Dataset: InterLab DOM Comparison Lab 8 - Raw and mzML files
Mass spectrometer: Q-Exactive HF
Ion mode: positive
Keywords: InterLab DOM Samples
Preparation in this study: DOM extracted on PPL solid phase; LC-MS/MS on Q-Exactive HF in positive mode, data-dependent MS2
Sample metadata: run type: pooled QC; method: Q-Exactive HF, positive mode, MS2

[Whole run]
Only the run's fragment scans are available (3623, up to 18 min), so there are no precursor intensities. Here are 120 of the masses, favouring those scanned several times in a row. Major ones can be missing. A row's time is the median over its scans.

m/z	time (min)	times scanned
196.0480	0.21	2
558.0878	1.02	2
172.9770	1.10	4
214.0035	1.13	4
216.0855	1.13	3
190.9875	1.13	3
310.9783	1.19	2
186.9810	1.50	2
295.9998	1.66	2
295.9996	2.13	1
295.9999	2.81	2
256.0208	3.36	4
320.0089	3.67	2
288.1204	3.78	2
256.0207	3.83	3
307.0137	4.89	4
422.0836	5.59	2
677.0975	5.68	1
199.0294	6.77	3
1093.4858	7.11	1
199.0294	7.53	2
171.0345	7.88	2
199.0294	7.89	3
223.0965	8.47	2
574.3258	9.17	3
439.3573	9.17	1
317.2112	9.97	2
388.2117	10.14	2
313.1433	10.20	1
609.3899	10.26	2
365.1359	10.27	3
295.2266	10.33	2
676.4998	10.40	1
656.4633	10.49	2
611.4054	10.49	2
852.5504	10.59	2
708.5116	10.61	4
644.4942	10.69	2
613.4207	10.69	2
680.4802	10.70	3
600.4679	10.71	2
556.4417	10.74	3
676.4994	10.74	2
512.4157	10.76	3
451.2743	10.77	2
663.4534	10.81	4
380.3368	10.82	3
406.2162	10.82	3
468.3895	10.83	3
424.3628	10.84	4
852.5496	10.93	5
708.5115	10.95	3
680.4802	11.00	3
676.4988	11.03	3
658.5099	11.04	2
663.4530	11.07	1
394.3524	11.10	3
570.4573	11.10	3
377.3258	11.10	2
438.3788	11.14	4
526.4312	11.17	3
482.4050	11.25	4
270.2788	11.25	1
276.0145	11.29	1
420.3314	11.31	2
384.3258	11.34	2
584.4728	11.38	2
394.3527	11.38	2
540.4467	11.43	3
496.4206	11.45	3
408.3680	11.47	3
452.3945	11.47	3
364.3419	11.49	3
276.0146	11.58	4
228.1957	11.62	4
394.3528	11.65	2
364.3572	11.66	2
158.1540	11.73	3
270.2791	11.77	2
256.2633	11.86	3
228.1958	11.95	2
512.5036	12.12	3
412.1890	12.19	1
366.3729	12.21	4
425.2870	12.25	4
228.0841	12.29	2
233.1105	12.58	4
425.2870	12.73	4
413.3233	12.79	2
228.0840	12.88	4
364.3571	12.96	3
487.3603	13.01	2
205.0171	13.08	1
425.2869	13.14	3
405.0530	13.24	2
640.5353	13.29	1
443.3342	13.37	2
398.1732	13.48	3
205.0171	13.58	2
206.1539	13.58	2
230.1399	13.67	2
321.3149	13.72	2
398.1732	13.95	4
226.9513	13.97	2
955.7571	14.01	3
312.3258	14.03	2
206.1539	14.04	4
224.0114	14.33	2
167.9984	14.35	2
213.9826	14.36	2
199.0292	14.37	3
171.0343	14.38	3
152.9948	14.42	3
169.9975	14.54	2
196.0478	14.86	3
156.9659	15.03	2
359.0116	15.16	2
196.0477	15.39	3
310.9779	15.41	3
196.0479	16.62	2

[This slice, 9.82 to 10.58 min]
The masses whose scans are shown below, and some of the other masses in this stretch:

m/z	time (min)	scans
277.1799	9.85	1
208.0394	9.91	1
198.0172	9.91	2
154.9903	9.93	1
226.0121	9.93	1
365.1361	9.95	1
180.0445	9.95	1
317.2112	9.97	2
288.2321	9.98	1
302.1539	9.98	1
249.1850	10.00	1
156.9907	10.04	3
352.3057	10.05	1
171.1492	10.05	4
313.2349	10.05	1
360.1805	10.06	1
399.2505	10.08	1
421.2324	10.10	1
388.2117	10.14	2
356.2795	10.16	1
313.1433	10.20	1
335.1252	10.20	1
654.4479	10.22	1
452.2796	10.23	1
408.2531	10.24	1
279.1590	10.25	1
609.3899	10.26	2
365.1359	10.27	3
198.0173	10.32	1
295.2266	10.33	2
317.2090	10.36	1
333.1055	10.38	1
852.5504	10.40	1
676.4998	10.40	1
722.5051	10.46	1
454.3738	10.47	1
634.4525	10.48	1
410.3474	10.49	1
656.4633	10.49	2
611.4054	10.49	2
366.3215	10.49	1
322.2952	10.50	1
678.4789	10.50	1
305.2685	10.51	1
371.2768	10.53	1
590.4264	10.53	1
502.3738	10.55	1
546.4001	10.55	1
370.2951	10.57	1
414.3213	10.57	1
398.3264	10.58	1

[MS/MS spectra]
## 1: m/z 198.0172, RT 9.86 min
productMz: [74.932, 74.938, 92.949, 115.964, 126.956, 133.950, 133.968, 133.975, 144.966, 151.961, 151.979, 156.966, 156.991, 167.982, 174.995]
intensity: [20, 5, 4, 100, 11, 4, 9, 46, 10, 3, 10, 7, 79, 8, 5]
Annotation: Reads as inorganic or metal-containing ion.

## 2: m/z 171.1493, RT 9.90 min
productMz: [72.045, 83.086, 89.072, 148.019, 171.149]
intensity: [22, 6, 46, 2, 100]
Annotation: C9H19N2O+; most likely C9H18N2O as [M+H]+. No structure assigned.
Structure candidates for C9H18N2O [M+H]+, most likely first:
3-Cyclohexyl-1,1-dimethylurea, CN(C)C(=O)NC1CCCCC1 (28%)
none of these (72%)
Assigned peaks:
72.045 C3H6NO+
83.086 C6H11+
89.072 C3H9N2O+
171.149 C9H19N2O+ (precursor)

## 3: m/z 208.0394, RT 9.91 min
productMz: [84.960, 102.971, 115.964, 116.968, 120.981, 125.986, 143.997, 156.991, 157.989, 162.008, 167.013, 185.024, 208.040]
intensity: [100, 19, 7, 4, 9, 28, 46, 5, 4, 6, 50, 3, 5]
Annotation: Likely calcium adduct ion: CaC7H10N3O2+.

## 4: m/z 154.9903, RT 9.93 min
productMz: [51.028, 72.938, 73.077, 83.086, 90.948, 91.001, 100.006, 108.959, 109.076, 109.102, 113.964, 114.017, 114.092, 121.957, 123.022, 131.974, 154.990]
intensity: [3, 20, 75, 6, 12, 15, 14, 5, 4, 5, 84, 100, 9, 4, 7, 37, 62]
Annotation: Likely iron adduct ion: FeC4H7N2O+.

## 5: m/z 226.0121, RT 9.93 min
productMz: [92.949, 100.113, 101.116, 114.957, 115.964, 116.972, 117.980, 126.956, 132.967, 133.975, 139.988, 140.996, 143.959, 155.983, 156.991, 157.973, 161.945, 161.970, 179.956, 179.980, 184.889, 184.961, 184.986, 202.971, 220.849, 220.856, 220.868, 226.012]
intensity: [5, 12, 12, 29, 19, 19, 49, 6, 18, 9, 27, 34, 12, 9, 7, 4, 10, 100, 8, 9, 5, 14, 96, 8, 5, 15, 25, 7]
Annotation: Reads as inorganic or metal-containing ion.

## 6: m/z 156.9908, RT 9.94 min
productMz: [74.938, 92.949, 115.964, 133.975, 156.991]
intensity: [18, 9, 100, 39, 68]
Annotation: Reads as inorganic or metal-containing ion.

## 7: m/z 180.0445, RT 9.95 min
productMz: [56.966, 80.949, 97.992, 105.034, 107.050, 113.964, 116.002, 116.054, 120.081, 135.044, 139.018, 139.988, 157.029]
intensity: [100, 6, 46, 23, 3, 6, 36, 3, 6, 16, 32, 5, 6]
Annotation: Likely calcium adduct ion: CaC6H10N3O+.

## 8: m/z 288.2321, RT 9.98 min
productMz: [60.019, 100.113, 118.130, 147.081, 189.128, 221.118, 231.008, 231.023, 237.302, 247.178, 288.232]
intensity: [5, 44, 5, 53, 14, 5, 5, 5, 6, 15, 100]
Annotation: Composition C19H30NO+; not identified further.
Assigned peaks:
100.113 C6H14N+
147.081 C10H11O+
189.128 C13H17O+
288.232 C19H30NO+ (precursor)

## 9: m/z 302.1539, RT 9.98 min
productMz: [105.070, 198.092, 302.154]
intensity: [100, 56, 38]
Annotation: C21H20NO+; most likely C21H19NO as [M+H]+. No structure assigned.
Assigned peaks:
105.070 C8H9+
198.092 C13H12NO+
302.154 C21H20NO+ (precursor)

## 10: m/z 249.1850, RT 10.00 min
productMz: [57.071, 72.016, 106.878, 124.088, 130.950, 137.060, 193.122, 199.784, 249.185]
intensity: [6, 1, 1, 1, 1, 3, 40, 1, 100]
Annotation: [M+H]+ of C16H24O2, probably 3',5'-Bis(tert-butyl)-4'-hydroxyacetophenone, CC(=O)c1cc(C(C)(C)C)c(O)c(C(C)(C)C)c1.
Structure candidates for C16H24O2 [M+H]+, most likely first:
3',5'-Bis(tert-butyl)-4'-hydroxyacetophenone, CC(=O)c1cc(C(C)(C)C)c(O)c(C(C)(C)C)c1 (75%)
1-(3,5-ditert-butyl-2-hydroxyphenyl)ethanone, CC(=O)c1cc(C(C)(C)C)cc(C(C)(C)C)c1O (3%)
7-tert-butyl-2,2,8-trimethyl-3,4-dihydrochromen-6-ol, Cc1c2c(cc(O)c1C(C)(C)C)CCC(C)(C)O2 (3%)
none of these (19%)
Assigned peaks:
57.071 C4H9+ from *C(C)(C)C
137.060 C8H9O2+
193.122 C12H17O2+ from *c1cc(C(C)=O)cc(C(C)(C)C)c1O
249.185 C16H25O2+ (precursor)

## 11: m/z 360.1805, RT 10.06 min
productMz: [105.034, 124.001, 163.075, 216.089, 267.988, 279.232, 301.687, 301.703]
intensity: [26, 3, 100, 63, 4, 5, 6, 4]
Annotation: Best ion formula, uncertain: C20H26NO5+.
Assigned peaks:
105.034 C7H5O+
163.075 C10H11O2+

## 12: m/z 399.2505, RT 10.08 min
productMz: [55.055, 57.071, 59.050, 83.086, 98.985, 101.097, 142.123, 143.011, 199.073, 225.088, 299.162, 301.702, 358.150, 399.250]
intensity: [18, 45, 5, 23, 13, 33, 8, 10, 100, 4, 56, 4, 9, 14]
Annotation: Tri(butoxyethyl)phosphate, CCCCOCCOP(=O)(OCCOCCCC)OCCOCCCC; C18H39O7P, [M+H]+. No standard was run. Class: Organic phosphoric acids and derivatives.
Structure candidates for C18H39O7P [M+H]+, most likely first:
Tri(butoxyethyl)phosphate, CCCCOCCOP(=O)(OCCOCCCC)OCCOCCCC (97%)
none of these (3%)
Assigned peaks:
55.055 C4H7+
57.071 C4H9+ from *CCCC
59.050 C3H7O+
83.086 C6H11+
98.985 H4O4P+
101.097 C6H13O+ from *CCOCCCC
143.011 C2H8O5P+
199.073 C6H16O5P+
225.088 C8H18O5P+
299.162 C12H28O6P+ from *OP(=O)(OCCOCCCC)OCCOCCCC
399.250 C18H40O7P+ (precursor)

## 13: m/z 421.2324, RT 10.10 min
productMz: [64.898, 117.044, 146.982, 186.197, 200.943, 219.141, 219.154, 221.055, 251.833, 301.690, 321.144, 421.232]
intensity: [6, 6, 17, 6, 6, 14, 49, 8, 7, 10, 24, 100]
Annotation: Comes out with scan 12, and together they fit one molecule, C18H39O7P, as [M+H]+ there and [M+Na]+ here. So this ion is probably C18H39NaO7P+.

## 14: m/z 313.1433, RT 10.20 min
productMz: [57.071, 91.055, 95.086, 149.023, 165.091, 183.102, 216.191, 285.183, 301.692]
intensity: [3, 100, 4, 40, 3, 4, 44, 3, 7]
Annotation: [M+H]+ of C19H20O4; probably Benzyl butyl phthalate, CCCCOC(=O)c1ccccc1C(=O)OCc1ccccc1 or a near isomer. Class: Benzene and substituted derivatives.
Assigned peaks:
91.055 C7H7+
149.023 C8H5O3+
183.102 C10H15O3+

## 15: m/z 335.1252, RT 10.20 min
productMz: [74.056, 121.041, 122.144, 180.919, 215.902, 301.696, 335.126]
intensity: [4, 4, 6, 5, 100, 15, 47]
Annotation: Appears at about the same time as scan 14, and the two masses fit one molecule, C19H20O4, as [M+H]+ there and [M+Na]+ here. That would make the ion C19H20NaO4+.

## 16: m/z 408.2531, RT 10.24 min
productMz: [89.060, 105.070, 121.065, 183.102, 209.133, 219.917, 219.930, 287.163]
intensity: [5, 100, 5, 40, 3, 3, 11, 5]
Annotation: Best ion formula, uncertain: C26H34NO3+.
Assigned peaks:
105.070 C8H9+
121.065 C8H9O+
183.102 C10H15O3+

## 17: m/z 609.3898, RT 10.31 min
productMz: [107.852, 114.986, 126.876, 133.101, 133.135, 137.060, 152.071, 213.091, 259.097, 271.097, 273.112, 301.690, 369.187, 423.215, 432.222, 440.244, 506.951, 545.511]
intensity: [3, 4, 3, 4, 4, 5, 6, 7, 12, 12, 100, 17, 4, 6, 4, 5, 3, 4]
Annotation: [M+H]+ of C36H52N2O6; best candidate, uncertain: COc1cc(CNC(=O)CCCCC=CC(C)C)cc(-c2cc(CNC(=O)CCCCC=CC(C)C)cc(OC)c2O)c1O.
Structure candidates for C36H52N2O6 [M+H]+, most likely first:
COc1cc(CNC(=O)CCCCC=CC(C)C)cc(-c2cc(CNC(=O)CCCCC=CC(C)C)cc(OC)c2O)c1O (50%)
COc1c(O)ccc(CNC(=O)CCCCC=CC(C)C)c1-c1c(CNC(=O)CCCCC=CC(C)C)ccc(O)c1OC (6%)
COc1cc(CNC(=O)CCCCC=CC(C)C)cc(-c2c(CNC(=O)CCCCC=CC(C)C)ccc(O)c2OC)c1O (6%)
COc1cc(CNC(=O)CCCCC=CC(C)C)ccc1Oc1cc(CNC(=O)CCCCC=CC(C)C)cc(OC)c1O (5%)
none of these (33%)
Assigned peaks:
137.060 C8H9O2+
152.071 C8H10NO2+
213.091 C14H13O2+
259.097 C15H15O4+
271.097 C16H15O4+
273.112 C16H17O4+
440.244 C26H34NO5+

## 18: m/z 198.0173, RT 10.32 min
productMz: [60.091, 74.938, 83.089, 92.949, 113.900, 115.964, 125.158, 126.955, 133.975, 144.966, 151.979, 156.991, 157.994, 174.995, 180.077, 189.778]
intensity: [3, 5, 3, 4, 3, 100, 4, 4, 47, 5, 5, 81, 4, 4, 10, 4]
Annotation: Reads as inorganic or metal-containing ion.

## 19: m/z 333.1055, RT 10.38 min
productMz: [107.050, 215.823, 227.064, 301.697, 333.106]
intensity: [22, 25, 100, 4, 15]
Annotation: Formula candidates: C20H17N2OS+, score 0.70. The first would be C20H16N2OS as [M+H]+. Assuming C20H17N2OS+: assigned ions: 227.064 C13H11N2S+, 107.050 C7H7O+.

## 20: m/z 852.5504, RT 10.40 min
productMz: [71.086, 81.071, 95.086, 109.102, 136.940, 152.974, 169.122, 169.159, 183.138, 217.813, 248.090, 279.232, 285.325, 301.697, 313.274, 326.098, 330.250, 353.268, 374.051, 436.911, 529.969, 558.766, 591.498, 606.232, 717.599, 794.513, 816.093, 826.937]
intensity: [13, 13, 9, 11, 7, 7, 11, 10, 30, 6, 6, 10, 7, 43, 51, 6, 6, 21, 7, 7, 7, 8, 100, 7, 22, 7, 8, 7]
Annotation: No annotation.

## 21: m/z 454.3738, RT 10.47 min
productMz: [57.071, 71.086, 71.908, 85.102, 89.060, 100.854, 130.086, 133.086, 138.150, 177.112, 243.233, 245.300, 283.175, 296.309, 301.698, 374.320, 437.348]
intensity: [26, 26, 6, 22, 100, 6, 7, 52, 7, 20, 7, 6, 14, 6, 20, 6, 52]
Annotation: [M+NH4]+ of C23H48O7; a weak lead is CCCCCCCCCCCOCCOCCOCCOCCOCCOCCO or something close to it. Class: Organooxygen compounds.
Assigned peaks:
57.071 C4H9+
71.086 C5H11+
85.102 C6H13+
89.060 C4H9O2+
133.086 C6H13O3+
177.112 C8H17O4+
243.233 C15H31O2+
283.175 C12H27O7+
437.348 C23H49O7+

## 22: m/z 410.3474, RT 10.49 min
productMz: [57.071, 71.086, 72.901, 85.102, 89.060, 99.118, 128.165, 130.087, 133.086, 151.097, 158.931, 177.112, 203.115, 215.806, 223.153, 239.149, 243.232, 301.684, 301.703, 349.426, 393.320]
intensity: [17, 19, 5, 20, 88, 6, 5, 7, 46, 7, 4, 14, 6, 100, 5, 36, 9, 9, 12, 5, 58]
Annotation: Composition C21H48NO6+; not identified further.
Assigned peaks:
57.071 C4H9+
71.086 C5H11+
85.102 C6H13+
99.118 C7H15+
151.097 C6H15O4+
239.149 C10H23O6+

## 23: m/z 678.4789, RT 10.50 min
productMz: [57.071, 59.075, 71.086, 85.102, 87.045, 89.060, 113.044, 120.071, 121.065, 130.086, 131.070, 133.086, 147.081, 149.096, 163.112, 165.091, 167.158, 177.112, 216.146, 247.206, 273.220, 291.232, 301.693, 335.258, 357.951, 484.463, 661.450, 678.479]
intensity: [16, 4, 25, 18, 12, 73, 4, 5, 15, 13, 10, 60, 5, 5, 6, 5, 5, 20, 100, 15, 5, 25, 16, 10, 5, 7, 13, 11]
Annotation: Composition C35H68NO11+; not identified further. Class: Phenol ethers.
Assigned peaks:
57.071 C4H9+
71.086 C5H11+
85.102 C6H13+
87.045 C4H7O2+
89.060 C4H9O2+
121.065 C8H9O+
131.070 C6H11O3+
133.086 C6H13O3+
147.081 C10H11O+
149.096 C10H13O+
163.112 C11H15O+
165.091 C10H13O2+
177.112 C8H17O4+
247.206 C17H27O+
291.232 C19H31O2+
335.258 C21H35O3+
678.479 C35H68NO11+ (precursor)

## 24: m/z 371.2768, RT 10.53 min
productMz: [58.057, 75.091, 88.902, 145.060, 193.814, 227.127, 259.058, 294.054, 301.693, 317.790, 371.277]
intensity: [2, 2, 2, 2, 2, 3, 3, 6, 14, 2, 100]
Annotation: Composition C19H40NaO5+; not identified further. Another ion of the same compound would help confirm this.

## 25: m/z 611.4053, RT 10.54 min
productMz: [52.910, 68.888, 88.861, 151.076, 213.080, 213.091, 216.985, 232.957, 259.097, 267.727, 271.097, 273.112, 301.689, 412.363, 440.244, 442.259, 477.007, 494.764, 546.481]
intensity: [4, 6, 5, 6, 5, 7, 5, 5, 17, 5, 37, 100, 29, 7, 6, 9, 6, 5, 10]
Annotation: Formula candidates: C36H55N2O6+, score 0.32.

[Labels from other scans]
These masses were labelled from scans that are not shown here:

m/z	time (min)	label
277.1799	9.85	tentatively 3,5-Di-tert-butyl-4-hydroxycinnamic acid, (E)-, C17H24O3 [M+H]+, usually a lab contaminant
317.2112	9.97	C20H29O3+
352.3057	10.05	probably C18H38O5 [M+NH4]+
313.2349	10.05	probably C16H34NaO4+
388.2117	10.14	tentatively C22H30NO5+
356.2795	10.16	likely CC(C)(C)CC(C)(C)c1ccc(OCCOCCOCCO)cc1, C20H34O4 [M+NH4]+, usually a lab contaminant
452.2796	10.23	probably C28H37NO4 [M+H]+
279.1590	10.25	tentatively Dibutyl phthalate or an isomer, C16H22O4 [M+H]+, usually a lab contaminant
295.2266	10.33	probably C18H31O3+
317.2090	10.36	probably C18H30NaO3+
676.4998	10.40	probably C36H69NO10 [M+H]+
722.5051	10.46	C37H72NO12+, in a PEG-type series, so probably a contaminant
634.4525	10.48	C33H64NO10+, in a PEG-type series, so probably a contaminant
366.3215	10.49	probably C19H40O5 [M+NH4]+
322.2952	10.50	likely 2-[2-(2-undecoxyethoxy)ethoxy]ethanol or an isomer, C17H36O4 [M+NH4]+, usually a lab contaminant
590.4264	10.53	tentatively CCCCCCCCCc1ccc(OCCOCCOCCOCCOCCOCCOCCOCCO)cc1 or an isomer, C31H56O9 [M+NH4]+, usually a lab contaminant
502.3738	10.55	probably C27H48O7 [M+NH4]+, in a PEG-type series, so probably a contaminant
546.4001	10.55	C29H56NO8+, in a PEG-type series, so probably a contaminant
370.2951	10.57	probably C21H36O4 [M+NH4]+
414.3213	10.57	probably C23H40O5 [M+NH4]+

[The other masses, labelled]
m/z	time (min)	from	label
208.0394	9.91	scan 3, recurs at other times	probably a calcium adduct ion (perhaps background, or a peak's tail)
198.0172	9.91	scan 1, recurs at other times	probably an inorganic or metal-containing ion (perhaps background, or a peak's tail)
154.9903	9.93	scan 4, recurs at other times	probably an iron adduct ion (perhaps background, or a peak's tail)
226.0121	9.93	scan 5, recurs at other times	probably an inorganic or metal-containing ion (perhaps background, or a peak's tail)
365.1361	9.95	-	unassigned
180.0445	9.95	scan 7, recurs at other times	probably a calcium adduct ion (perhaps background, or a peak's tail)
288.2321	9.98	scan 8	C19H30NO+
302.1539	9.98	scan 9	probably C21H19NO [M+H]+
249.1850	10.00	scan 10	likely 3',5'-Bis(tert-butyl)-4'-hydroxyacetophenone, C16H24O2 [M+H]+, usually a lab contaminant
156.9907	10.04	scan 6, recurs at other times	probably an inorganic or metal-containing ion (perhaps background, or a peak's tail)
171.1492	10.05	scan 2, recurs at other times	probably C9H18N2O [M+H]+ (perhaps background, or a peak's tail)
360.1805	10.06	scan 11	tentatively C20H26NO5+
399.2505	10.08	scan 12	Tri(butoxyethyl)phosphate, C18H39O7P [M+H]+, usually a lab contaminant
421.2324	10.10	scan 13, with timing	probably [M+Na]+ of the molecule that gives 399.2505 (Tri(butoxyethyl)phosphate), usually a lab contaminant
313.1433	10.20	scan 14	likely Benzyl butyl phthalate or an isomer, C19H20O4 [M+H]+, usually a lab contaminant
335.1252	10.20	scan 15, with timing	probably [M+Na]+ of the molecule that gives 313.1433 (likely Benzyl butyl phthalate or an isomer), usually a lab contaminant
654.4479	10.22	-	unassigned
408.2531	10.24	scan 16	tentatively C26H34NO3+
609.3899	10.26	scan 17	tentatively COc1cc(CNC(=O)CCCCC=CC(C)C)cc(-c2cc(CNC(=O)CCCCC=CC(C)C)cc(OC)c2O)c1O, C36H52N2O6 [M+H]+
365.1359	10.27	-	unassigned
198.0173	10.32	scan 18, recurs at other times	probably an inorganic or metal-containing ion (perhaps background, or a peak's tail)
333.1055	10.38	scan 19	unassigned
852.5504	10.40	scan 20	unassigned
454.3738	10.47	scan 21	tentatively CCCCCCCCCCCOCCOCCOCCOCCOCCOCCO or an isomer, C23H48O7 [M+NH4]+, usually a lab contaminant
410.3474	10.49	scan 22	C21H48NO6+
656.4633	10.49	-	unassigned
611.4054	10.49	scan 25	unassigned
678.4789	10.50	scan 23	C35H68NO11+, in a PEG-type series, so probably a contaminant
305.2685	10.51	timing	probably [M+H]+ of the molecule that gives 322.2952 (likely 2-[2-(2-undecoxyethoxy)ethoxy]ethanol or an isomer), usually a lab contaminant
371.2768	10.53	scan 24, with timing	probably [M+Na]+ of the molecule that gives 366.3215 (C19H40O5)
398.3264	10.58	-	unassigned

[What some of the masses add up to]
- At 10.08 min, 2 masses probably come from one molecule, Tri(butoxyethyl)phosphate (C18H39O7P), usually a lab contaminant: 399.2505 [M+H]+ and 421.2324 [M+Na]+.
- At 10.20 min, 2 masses probably come from one molecule, likely Benzyl butyl phthalate or an isomer (C19H20O4), usually a lab contaminant: 313.1433 [M+H]+ and 335.1252 [M+Na]+.
- At 10.49 min, 2 masses probably come from one molecule, C19H40O5: 366.3215 [M+NH4]+ and 371.2768 [M+Na]+.
- At 10.50 min, 2 masses probably come from one molecule, likely 2-[2-(2-undecoxyethoxy)ethoxy]ethanol or an isomer (C17H36O4), usually a lab contaminant: 322.2952 [M+NH4]+ and 305.2685 [M+H]+.